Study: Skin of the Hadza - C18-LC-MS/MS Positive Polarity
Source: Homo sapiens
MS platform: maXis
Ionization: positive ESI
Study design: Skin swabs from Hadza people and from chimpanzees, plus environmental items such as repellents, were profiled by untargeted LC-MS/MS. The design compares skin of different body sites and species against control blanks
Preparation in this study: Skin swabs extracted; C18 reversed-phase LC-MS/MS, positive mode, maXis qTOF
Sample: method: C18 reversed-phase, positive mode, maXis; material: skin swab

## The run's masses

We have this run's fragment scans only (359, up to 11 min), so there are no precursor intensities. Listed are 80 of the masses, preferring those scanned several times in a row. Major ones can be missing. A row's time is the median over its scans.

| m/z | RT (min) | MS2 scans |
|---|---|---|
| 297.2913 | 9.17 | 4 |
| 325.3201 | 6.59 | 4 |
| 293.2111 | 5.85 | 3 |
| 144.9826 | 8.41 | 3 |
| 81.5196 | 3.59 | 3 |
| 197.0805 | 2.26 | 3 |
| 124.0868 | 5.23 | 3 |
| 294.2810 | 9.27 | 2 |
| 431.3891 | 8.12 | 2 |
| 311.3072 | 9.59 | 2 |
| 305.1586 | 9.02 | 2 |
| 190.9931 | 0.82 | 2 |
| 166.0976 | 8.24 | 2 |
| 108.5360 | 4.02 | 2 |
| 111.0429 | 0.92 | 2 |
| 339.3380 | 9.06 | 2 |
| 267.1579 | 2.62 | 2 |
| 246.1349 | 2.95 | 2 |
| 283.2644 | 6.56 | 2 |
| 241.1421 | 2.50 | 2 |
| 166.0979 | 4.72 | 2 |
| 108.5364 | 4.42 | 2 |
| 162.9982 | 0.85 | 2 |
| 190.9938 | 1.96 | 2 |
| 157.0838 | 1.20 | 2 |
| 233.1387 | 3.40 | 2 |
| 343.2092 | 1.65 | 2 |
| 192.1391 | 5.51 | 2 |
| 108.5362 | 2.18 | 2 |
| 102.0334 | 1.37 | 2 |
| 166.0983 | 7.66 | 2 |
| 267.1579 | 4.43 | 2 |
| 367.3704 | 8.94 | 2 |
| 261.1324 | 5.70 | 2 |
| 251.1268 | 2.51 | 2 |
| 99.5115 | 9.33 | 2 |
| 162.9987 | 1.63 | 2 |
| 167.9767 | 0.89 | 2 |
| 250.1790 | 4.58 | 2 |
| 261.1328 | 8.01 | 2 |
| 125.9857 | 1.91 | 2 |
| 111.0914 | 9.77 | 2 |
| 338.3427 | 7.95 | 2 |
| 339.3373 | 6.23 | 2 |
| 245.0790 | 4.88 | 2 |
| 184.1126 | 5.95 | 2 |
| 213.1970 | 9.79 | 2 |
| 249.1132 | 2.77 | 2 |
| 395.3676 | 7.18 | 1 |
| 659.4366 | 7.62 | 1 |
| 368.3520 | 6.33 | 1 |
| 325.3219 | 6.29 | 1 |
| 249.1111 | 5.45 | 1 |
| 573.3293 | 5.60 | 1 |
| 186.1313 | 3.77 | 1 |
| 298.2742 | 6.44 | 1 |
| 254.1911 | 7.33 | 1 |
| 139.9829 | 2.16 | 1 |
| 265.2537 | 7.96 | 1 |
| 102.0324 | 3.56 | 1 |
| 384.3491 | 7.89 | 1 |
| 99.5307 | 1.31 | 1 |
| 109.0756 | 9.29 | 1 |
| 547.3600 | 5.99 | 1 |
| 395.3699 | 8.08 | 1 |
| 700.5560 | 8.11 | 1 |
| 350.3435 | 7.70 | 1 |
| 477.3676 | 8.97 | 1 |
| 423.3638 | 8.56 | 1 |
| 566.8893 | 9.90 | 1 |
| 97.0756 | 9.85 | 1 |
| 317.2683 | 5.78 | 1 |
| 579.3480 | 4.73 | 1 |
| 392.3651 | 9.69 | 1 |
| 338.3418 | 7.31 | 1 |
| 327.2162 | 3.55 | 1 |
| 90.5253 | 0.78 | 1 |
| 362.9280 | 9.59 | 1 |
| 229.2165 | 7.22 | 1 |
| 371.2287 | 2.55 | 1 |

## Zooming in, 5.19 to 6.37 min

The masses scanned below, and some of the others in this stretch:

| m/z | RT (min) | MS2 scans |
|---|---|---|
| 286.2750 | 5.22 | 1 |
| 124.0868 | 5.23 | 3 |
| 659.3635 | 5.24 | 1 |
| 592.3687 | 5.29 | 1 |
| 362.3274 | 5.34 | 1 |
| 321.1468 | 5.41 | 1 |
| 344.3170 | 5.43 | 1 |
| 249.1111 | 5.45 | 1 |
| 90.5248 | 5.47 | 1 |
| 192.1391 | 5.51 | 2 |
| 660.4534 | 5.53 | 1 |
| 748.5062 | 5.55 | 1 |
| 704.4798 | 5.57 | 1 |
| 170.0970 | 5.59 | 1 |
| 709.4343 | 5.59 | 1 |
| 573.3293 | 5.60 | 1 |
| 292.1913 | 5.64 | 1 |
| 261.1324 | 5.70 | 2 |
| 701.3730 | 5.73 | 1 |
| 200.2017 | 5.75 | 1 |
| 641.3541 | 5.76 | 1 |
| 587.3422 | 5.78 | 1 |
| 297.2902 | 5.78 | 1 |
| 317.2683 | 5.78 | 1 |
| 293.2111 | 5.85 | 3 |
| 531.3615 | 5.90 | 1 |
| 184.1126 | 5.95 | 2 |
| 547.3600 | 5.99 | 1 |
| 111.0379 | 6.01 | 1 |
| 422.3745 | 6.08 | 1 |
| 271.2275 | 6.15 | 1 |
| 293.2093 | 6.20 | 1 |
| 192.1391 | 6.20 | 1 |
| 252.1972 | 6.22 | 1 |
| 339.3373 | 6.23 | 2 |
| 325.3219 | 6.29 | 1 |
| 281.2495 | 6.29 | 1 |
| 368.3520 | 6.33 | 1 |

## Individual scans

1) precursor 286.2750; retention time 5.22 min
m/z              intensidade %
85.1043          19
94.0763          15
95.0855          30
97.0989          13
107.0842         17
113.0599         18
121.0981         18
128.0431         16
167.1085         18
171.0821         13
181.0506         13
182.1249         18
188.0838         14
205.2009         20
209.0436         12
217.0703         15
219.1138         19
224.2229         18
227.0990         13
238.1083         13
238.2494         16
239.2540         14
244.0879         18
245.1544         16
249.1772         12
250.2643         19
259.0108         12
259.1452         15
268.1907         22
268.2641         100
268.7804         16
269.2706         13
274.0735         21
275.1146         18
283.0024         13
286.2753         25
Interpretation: Composition C17H36NO2+; not identified further. Much of the strong signal is not assigned to this ion.

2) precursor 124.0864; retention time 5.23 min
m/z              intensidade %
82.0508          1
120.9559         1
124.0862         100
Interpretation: Tentative composition C6H10N3+. A better scan would help confirm this.

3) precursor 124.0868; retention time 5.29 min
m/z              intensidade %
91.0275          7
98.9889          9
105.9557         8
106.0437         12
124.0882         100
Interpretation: Tentative composition C6H10N3+. A better scan would help confirm this.

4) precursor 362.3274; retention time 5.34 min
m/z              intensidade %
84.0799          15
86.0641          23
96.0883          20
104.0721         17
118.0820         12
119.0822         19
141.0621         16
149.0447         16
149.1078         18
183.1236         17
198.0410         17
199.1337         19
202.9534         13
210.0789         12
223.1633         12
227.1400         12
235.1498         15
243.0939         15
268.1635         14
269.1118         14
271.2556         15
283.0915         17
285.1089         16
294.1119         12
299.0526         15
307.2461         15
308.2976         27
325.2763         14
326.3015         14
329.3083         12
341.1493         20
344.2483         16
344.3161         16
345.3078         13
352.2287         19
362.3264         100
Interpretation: Tentative composition C20H44NO4+. Much of the strong signal is not assigned to this ion.

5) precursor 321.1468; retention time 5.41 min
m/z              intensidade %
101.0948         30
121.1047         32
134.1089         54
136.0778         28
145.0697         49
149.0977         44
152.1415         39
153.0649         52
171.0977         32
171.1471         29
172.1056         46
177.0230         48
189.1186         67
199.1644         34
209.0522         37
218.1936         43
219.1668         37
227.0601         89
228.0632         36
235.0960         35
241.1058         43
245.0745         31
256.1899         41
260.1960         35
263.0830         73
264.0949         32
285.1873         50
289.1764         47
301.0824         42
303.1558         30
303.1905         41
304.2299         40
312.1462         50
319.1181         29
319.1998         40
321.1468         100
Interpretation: Tentative composition C16H21N2O5+. The call may need more than this one scan. Much of the strong signal is not assigned to this ion.

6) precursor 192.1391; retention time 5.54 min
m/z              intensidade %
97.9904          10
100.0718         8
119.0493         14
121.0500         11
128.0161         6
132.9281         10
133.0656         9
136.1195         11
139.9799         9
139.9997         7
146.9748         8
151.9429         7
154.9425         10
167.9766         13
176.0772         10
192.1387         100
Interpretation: Tentative composition C12H18NO+.

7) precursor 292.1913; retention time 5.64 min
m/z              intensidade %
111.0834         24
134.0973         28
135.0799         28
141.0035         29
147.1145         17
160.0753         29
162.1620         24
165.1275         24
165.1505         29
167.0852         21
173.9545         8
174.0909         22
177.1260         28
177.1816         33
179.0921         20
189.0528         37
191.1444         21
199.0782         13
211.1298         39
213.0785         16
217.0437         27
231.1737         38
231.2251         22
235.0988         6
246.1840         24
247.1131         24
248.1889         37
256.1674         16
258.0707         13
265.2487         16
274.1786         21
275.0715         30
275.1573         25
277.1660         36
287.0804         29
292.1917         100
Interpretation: Likely formula C17H25NO3 ([M+H]+, ion C17H26NO3+).

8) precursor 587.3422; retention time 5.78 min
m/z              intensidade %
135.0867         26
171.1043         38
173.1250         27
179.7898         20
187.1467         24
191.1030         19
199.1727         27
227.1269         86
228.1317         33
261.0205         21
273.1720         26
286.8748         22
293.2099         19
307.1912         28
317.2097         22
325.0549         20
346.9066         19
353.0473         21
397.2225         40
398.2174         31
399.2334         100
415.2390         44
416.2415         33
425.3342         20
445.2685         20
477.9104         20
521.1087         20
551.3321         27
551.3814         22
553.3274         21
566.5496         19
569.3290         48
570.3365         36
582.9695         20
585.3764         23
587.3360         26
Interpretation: Precursor loses H2O to 569.3290.

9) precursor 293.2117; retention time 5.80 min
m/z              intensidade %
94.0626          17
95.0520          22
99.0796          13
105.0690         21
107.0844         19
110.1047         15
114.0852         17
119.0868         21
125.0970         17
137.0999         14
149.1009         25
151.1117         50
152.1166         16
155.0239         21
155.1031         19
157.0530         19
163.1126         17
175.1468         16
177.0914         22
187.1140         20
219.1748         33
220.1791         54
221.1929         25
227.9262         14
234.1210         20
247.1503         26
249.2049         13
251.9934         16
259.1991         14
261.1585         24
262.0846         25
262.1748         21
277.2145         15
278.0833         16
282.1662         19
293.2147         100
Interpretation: Tentative composition C18H29O3+. Much of the strong signal is not assigned to this ion.

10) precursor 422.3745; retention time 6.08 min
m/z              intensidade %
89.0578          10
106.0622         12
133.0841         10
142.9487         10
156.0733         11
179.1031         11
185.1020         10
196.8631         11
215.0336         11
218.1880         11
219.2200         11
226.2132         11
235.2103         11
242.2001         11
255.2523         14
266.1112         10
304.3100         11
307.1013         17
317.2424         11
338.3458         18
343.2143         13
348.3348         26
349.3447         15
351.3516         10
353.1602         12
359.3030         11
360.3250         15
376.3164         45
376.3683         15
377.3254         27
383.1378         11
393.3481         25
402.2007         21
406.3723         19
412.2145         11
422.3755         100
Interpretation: Precursor loses CH2O2 to 376.3683.

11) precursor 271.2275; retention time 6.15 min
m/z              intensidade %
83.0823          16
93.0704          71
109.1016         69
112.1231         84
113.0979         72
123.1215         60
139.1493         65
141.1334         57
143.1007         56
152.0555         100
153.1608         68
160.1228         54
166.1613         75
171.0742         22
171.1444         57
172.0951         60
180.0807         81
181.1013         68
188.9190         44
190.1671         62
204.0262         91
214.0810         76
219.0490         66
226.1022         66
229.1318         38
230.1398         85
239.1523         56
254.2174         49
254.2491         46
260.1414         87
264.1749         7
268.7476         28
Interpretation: Small ions: 139.1493 C10H19+, 109.1016 C8H13+.

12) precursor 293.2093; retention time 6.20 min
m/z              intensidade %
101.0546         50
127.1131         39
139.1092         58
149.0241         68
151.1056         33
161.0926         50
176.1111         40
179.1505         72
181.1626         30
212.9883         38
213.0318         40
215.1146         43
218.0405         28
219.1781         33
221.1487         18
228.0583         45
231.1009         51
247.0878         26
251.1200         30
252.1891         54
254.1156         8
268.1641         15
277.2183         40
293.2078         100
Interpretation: Tentative composition C16H30NaO3+. This ion alone may not settle the call. Much of the strong signal is not assigned to this ion.

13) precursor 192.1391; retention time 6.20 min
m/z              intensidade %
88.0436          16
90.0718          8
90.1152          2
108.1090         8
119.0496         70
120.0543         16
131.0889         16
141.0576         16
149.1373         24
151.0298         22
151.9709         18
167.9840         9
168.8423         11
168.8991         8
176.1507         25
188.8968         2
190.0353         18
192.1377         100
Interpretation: Tentative composition C12H18NO+.

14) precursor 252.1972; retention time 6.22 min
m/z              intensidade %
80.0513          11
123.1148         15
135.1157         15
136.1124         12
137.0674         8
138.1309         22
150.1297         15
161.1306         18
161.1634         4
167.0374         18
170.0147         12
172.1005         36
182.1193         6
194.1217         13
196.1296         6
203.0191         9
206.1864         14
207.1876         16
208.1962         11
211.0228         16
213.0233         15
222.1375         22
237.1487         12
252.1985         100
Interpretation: Tentative composition C15H26NO2+. Much of the strong signal is not assigned to this ion.

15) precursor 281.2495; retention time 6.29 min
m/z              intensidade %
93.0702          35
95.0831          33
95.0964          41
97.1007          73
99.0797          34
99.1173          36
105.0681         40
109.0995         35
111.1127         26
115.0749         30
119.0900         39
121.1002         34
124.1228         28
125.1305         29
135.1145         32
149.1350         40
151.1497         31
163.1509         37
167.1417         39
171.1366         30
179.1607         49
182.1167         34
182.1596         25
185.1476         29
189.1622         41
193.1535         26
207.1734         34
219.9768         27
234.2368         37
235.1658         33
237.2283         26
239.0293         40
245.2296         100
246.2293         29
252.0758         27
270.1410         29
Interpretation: Tentative composition C18H33O2+. Much of the strong signal is not assigned to this ion.

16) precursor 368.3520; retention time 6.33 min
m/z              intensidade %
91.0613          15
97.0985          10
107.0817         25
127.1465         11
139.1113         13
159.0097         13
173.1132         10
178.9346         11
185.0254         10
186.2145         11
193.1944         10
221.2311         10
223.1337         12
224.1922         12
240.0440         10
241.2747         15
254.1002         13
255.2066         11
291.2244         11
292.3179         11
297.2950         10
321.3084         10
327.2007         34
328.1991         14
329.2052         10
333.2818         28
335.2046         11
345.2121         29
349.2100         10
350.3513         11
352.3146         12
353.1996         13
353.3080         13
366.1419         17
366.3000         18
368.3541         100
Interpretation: Tentative composition C23H46NO2+. A better scan would help confirm this. Much of the strong signal is not assigned to this ion.

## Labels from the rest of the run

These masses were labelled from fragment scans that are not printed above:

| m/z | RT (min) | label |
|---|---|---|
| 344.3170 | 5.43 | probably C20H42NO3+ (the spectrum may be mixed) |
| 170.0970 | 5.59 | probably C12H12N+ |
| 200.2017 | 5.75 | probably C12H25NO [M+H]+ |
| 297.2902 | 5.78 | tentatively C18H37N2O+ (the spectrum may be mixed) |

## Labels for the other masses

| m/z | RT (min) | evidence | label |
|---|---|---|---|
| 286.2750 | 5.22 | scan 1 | probably C17H36NO2+ (the spectrum may be mixed) |
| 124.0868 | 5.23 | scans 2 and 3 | tentatively C6H10N3+ |
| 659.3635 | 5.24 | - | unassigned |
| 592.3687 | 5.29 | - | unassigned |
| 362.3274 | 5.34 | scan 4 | tentatively C20H44NO4+ (the spectrum may be mixed) |
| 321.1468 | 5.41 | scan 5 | tentatively C16H21N2O5+ (the spectrum may be mixed) |
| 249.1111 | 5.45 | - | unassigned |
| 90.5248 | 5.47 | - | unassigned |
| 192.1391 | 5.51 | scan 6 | tentatively C12H18NO+ |
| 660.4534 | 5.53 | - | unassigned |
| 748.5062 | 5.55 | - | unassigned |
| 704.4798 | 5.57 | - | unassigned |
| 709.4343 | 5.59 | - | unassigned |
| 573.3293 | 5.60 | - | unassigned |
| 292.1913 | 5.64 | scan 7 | probably C17H25NO3 [M+H]+ |
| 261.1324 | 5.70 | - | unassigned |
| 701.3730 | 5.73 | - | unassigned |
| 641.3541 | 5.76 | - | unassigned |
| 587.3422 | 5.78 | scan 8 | unassigned |
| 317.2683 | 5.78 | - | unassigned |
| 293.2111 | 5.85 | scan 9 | tentatively C18H29O3+ (the spectrum may be mixed) |
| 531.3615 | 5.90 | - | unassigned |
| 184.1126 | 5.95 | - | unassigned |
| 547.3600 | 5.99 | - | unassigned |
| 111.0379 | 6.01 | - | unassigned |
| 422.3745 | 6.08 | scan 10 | unassigned |
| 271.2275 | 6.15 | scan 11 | unassigned |
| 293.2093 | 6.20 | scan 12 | tentatively C16H30NaO3+ (the spectrum may be mixed) |
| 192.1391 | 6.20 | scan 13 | tentatively C12H18NO+ |
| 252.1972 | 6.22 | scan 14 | tentatively C15H26NO2+ (the spectrum may be mixed) |
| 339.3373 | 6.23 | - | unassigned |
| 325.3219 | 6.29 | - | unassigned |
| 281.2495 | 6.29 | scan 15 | tentatively C18H33O2+ (the spectrum may be mixed) |
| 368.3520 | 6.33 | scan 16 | tentatively C23H46NO2+ (the spectrum may be mixed) |